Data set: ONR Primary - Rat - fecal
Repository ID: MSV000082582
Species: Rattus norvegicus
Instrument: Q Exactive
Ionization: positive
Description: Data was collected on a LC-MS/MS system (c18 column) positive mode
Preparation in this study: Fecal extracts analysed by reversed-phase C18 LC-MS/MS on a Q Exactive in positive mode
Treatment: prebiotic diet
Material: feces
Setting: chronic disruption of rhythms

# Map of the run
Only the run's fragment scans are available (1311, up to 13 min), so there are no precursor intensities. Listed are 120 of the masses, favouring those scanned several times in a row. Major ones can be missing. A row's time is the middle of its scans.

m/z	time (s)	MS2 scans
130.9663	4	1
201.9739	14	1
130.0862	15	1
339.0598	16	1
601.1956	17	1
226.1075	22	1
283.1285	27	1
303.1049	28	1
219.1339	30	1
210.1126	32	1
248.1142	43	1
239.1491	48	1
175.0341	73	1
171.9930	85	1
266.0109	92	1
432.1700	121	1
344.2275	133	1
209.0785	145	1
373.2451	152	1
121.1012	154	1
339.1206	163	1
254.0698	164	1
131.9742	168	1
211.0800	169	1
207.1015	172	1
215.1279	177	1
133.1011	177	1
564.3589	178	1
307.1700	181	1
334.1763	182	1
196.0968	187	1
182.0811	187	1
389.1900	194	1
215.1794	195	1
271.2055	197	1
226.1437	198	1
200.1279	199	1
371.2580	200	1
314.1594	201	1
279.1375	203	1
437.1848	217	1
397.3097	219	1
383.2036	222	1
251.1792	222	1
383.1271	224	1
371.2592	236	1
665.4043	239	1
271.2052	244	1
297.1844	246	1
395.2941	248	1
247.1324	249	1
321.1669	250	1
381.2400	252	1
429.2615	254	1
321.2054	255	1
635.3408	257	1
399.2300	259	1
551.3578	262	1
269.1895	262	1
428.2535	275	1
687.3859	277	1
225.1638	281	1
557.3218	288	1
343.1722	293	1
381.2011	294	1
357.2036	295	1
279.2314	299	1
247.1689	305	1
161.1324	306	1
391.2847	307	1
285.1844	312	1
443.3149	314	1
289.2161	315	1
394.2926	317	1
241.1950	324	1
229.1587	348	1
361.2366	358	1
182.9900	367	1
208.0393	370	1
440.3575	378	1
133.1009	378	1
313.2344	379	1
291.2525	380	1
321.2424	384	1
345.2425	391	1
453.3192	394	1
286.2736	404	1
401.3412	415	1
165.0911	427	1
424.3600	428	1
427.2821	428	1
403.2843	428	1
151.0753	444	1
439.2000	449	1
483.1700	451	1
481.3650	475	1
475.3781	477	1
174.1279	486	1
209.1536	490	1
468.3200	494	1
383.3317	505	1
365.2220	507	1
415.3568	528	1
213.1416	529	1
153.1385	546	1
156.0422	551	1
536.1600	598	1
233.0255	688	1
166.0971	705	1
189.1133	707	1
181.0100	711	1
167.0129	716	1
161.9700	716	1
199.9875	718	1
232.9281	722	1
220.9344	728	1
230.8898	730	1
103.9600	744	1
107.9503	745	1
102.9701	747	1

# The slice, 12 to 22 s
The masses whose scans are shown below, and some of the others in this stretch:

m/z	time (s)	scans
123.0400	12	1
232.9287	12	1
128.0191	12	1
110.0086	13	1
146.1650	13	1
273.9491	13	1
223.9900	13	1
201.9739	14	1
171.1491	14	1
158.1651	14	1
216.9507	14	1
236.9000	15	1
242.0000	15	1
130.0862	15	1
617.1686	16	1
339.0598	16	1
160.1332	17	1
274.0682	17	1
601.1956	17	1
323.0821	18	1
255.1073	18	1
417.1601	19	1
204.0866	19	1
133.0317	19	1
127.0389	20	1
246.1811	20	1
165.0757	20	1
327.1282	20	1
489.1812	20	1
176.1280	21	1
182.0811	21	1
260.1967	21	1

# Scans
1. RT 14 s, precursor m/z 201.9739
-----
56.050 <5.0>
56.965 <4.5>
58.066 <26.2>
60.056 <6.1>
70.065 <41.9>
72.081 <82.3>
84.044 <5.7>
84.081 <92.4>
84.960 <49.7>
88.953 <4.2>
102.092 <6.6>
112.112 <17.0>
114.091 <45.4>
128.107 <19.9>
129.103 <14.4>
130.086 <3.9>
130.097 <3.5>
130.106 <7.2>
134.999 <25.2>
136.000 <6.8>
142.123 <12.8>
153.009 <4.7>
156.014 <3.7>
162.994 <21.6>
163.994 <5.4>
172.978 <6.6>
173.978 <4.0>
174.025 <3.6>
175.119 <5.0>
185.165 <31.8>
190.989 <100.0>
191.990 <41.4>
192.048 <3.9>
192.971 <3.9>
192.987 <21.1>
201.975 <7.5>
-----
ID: No confident match or formula.

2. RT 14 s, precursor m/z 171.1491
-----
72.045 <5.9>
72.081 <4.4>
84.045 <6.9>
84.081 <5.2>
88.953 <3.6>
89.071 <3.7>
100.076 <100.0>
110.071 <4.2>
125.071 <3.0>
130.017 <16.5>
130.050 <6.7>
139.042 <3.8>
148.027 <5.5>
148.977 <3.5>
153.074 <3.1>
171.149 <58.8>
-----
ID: Composition C9H19N2O+; not identified further. This scan alone may not settle the call.
Assigned peaks: 72.045 C3H6NO+ (C6H13N lost) | 72.081 C4H10N+ (C5H9NO lost) | 84.045 C4H6NO+ (C5H13N lost) | 84.081 C5H10N+ (C4H9NO lost) | 100.076 C5H10NO+ (C4H9N lost) | 171.149 C9H19N2O+ (precursor)

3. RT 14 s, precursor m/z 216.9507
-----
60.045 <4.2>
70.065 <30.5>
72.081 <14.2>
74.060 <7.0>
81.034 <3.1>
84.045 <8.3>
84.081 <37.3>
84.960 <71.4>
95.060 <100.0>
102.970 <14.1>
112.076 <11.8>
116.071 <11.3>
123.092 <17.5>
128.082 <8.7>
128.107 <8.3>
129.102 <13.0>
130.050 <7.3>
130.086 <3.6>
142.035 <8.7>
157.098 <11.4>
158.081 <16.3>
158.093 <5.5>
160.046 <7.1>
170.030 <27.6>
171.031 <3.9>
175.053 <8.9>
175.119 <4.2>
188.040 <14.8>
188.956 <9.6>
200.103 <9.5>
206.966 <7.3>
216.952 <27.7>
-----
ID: Likely inorganic or metal-containing ion. This scan alone may not settle the call.

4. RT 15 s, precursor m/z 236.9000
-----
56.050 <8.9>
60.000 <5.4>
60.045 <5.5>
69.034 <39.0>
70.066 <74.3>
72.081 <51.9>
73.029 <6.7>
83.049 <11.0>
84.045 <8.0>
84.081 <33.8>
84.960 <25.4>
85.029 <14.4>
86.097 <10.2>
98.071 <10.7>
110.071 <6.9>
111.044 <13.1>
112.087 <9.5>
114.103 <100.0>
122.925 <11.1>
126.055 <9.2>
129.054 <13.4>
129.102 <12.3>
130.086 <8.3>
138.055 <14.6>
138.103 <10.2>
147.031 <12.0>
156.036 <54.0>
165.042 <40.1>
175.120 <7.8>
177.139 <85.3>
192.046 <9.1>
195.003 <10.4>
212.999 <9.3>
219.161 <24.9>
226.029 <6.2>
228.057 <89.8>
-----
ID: Unassigned.

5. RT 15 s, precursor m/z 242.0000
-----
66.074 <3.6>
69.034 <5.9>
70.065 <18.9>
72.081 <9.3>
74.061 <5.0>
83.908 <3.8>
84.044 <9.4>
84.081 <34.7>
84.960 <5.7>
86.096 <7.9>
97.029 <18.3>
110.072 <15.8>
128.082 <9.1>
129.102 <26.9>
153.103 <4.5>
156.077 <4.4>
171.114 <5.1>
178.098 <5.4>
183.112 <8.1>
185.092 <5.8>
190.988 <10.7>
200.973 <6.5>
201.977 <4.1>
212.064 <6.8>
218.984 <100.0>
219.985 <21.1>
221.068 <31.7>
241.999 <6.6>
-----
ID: Likely inorganic or metal-containing ion. This scan alone may not settle the call.

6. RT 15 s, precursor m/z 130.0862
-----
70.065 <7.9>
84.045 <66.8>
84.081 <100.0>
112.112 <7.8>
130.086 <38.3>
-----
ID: Composition C6H12NO2+; not identified further.
Assigned peaks: 70.065 C4H8N+ (C2H4O2 lost) | 84.045 C4H6NO+ (C2H6O lost) | 84.081 C5H10N+ (CH2O2 lost) | 130.086 C6H12NO2+ (precursor)

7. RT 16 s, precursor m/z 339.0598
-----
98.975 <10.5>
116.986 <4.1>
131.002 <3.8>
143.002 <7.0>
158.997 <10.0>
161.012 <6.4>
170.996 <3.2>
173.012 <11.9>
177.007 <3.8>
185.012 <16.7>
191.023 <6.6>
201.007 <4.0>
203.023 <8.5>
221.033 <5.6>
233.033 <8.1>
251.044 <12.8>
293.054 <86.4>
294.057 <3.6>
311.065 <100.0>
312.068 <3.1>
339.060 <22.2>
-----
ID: Likely metal adduct ion.

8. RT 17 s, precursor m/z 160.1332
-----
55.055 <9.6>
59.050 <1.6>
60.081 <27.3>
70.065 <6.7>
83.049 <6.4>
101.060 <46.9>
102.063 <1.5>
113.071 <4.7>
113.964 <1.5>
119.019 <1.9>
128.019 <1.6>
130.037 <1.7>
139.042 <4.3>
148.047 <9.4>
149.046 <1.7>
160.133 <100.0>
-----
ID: Composition C8H18NO2+; not identified further.
Assigned peaks: 55.055 C4H7+ | 60.081 C3H10N+ | 70.065 C4H8N+ (C4H10O2 lost) | 83.049 C5H7O+ | 101.060 C5H9O2+ (C3H9N lost) | 160.133 C8H18NO2+ (precursor)

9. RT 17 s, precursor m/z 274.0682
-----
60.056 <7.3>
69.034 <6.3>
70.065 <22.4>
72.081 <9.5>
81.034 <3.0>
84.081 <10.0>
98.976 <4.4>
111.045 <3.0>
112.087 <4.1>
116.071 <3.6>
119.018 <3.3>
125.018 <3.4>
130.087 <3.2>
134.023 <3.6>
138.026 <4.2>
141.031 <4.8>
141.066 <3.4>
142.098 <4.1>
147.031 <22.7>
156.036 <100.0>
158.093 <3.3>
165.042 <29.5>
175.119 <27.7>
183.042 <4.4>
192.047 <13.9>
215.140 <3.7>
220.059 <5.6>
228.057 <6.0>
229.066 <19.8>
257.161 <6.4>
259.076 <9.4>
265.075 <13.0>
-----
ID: Low-mass fragments fit 84.081 C5H10N+, 72.081 C4H10N+, 70.065 C4H8N+, 69.034 C4H5O+. Commonly read as 70.065 (proline immonium), though other structures fit.

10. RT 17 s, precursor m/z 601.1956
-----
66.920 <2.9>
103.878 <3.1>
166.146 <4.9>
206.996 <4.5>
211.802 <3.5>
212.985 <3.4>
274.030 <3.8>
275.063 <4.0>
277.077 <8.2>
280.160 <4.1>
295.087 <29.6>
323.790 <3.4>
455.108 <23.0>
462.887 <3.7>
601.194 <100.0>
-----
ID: Composition C21H38NaO18+; not identified further. Another ion of the same compound would help confirm this.

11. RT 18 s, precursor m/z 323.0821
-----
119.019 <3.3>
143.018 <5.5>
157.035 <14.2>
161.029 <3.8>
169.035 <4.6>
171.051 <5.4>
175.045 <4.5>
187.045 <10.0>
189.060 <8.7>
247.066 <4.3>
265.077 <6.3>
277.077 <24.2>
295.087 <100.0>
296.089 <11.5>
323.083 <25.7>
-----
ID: Losses from the precursor: CO to 295.087, CH2O2 to 277.077.

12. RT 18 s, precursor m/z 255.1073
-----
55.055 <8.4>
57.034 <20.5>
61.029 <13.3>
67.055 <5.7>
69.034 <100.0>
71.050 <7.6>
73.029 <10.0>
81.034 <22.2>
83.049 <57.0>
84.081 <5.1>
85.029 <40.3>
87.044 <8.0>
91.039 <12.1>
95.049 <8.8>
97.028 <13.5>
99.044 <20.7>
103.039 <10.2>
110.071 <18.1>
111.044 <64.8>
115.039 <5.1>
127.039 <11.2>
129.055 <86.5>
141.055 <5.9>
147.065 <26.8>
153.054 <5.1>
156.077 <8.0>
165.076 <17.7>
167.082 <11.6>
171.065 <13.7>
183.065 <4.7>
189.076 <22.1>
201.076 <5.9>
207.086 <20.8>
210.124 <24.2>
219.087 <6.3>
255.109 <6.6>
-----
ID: Likely formula C9H18O8 ([M+H]+, ion C9H19O8+).
Chance of each structure for C9H18O8 [M+H]+: O=C(CCO)OCC(O)C(O)C(O)C(O)CO (in silico) (0.10) | CC(O)C(=O)OCC(O)C(O)C(O)C(O)CO (0.07) | CC(OCC(O)C(O)C(O)C(O)CO)C(=O)O (0.04) | OCC(O)C(O)C1OC(CO)C(O)C(O)C1O (0.03) | none of these (0.76)
Assigned peaks: 55.055 C4H7+ | 57.034 C3H5O+ | 61.029 C2H5O2+ | 67.055 C5H7+ | 69.034 C4H5O+ | 71.050 C4H7O+ | 73.029 C3H5O2+ | 81.034 C5H5O+ | 83.049 C5H7O+ | 85.029 C4H5O2+ | 87.044 C4H7O2+ | 91.039 C3H7O3+ | 95.049 C6H7O+ | 97.028 C5H5O2+ | 99.044 C5H7O2+ | 103.039 C4H7O3+ | 111.044 C6H7O2+ | 115.039 C5H7O3+ | 127.039 C6H7O3+ | 129.055 C6H9O3+ | 141.055 C7H9O3+ | 147.065 C6H11O4+ | 153.054 C8H9O3+ | 165.076 C6H13O5+ (C3H6O3 lost) | 171.065 C8H11O4+ | 183.065 C9H11O4+ | 189.076 C8H13O5+ | 201.076 C9H13O5+ (3 H2O lost) | 207.086 C8H15O6+ (CH4O2 lost) | 219.087 C9H15O6+ (2 H2O lost) | 255.109 C9H19O8+ (precursor)

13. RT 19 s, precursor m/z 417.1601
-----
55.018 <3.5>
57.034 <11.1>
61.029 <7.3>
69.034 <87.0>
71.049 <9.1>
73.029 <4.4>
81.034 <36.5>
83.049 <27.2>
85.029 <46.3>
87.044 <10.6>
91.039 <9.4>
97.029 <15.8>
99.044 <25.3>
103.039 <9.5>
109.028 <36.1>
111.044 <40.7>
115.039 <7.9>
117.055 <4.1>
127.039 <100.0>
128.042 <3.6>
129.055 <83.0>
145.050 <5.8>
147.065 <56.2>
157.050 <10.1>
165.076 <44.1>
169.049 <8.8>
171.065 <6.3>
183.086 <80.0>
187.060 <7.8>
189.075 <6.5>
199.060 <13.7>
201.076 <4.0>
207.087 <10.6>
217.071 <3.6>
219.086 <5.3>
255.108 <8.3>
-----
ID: Likely formula C15H28O13 ([M+H]+, ion C15H29O13+).
Assigned peaks: 57.034 C3H5O+ | 61.029 C2H5O2+ | 69.034 C4H5O+ | 71.049 C4H7O+ | 73.029 C3H5O2+ | 81.034 C5H5O+ | 83.049 C5H7O+ | 85.029 C4H5O2+ | 87.044 C4H7O2+ | 91.039 C3H7O3+ | 97.029 C5H5O2+ | 99.044 C5H7O2+ | 103.039 C4H7O3+ | 109.028 C6H5O2+ | 111.044 C6H7O2+ | 115.039 C5H7O3+ | 117.055 C5H9O3+ | 127.039 C6H7O3+ | 129.055 C6H9O3+ | 145.050 C6H9O4+ | 147.065 C6H11O4+ | 157.050 C7H9O4+ | 165.076 C6H13O5+ | 169.049 C8H9O4+ | 171.065 C8H11O4+ | 183.086 C6H15O6+ | 187.060 C8H11O5+ | 189.075 C8H13O5+ | 199.060 C9H11O5+ | 201.076 C9H13O5+ | 207.087 C8H15O6+ | 219.086 C9H15O6+ | 255.108 C9H19O8+

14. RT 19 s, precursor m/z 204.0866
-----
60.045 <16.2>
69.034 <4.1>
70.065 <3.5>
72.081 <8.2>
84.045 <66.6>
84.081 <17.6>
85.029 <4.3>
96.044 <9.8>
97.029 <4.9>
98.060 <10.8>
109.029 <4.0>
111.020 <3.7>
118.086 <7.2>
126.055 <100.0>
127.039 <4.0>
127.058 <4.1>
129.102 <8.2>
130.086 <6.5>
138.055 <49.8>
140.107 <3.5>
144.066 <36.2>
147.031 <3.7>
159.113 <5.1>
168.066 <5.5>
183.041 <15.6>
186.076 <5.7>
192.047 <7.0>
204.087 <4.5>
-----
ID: Likely N-acetylglucosamine, CC(=O)NC1C(O)OC(CO)C(O)C1O or a close isomer (C8H15NO6, [M+H-H2O]+). Likely class: Organooxygen compounds.
Chance of each structure for C8H15NO6 [M+H-H2O]+: N-acetylglucosamine, CC(=O)NC1C(O)OC(CO)C(O)C1O (0.44) | N-Acetyl-D-Mannosamine, CC(=O)NC(C=O)C(O)C(O)C(O)CO (0.05) | none of these (0.51)
Assigned peaks: 60.045 C2H6NO+ | 69.034 C4H5O+ | 72.081 C4H10N+ | 84.045 C4H6NO+ | 84.081 C5H10N+ | 85.029 C4H5O2+ | 96.044 C5H6NO+ | 97.029 C5H5O2+ | 98.060 C5H8NO+ | 109.029 C6H5O2+ | 118.086 C5H12NO2+ (C3H2O3 lost) | 126.055 C6H8NO2+ (C2H6O3 lost) | 130.086 C6H12NO2+ (C2H2O3 lost) | 138.055 C7H8NO2+ | 144.066 C6H10NO3+ (C2H4O2 lost) | 168.066 C8H10NO3+ (2 H2O lost) | 186.076 C8H12NO4+ (H2O lost) | 204.087 C8H14NO5+ (precursor)

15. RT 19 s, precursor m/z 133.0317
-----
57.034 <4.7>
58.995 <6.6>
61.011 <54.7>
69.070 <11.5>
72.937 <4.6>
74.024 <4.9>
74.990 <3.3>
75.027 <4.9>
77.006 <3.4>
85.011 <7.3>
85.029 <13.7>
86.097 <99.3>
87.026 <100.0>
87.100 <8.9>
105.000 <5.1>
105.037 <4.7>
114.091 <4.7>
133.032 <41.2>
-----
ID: Losses from the precursor: CH2O2 to 87.026, CH4S to 85.029. Low-mass fragments fit 85.029 C4H5O2+, 69.070 C5H9+.

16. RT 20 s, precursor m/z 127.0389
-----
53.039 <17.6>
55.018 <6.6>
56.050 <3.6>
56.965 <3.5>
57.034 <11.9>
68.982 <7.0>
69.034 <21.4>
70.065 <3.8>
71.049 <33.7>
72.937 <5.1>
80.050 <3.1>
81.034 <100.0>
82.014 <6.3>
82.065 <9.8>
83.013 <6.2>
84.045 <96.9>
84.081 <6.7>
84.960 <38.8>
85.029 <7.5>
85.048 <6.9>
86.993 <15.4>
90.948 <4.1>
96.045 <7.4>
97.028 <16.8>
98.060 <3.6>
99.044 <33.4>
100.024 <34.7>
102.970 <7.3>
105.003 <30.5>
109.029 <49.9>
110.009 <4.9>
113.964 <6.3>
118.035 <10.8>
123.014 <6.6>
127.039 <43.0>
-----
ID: Composition C6H7O3+; not identified further.
Assigned peaks: 53.039 C4H5+ (C2H2O3 lost) | 55.018 C3H3O+ (C3H4O2 lost) | 57.034 C3H5O+ (C3H2O2 lost) | 69.034 C4H5O+ (C2H2O2 lost) | 71.049 C4H7O+ (C2O2 lost) | 81.034 C5H5O+ (CH2O2 lost) | 83.013 C4H3O2+ (C2H4O lost) | 85.029 C4H5O2+ (C2H2O lost) | 97.028 C5H5O2+ (CH2O lost) | 99.044 C5H7O2+ (CO lost) | 109.029 C6H5O2+ (H2O lost) | 127.039 C6H7O3+ (precursor)

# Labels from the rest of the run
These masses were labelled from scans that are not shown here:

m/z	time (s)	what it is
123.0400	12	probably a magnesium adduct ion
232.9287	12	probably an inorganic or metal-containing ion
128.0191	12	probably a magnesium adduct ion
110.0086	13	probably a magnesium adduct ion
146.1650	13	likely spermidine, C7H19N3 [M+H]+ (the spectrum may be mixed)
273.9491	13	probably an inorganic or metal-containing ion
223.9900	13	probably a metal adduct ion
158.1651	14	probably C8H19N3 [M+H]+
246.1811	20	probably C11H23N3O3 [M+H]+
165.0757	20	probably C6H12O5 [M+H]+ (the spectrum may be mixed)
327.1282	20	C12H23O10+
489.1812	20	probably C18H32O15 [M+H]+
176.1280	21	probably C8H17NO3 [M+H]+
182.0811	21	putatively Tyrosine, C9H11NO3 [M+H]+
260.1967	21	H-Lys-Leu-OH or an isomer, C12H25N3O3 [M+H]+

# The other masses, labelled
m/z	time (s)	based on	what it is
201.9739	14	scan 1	unknown
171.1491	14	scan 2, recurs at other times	probably C9H19N2O+ (perhaps background, or a peak's tail)
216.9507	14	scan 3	probably an inorganic or metal-containing ion
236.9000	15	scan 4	unknown
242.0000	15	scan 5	probably an inorganic or metal-containing ion
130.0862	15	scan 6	C6H12NO2+
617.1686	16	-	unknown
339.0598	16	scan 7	probably a metal adduct ion
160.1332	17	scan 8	C8H18NO2+
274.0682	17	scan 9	unknown
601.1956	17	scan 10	probably C21H38NaO18+
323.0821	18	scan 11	unknown
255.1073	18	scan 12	probably C9H18O8 [M+H]+
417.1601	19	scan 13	probably C15H28O13 [M+H]+
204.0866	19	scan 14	likely N-acetylglucosamine or an isomer, C8H15NO6 [M+H-H2O]+
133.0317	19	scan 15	unknown
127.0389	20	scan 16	C6H7O3+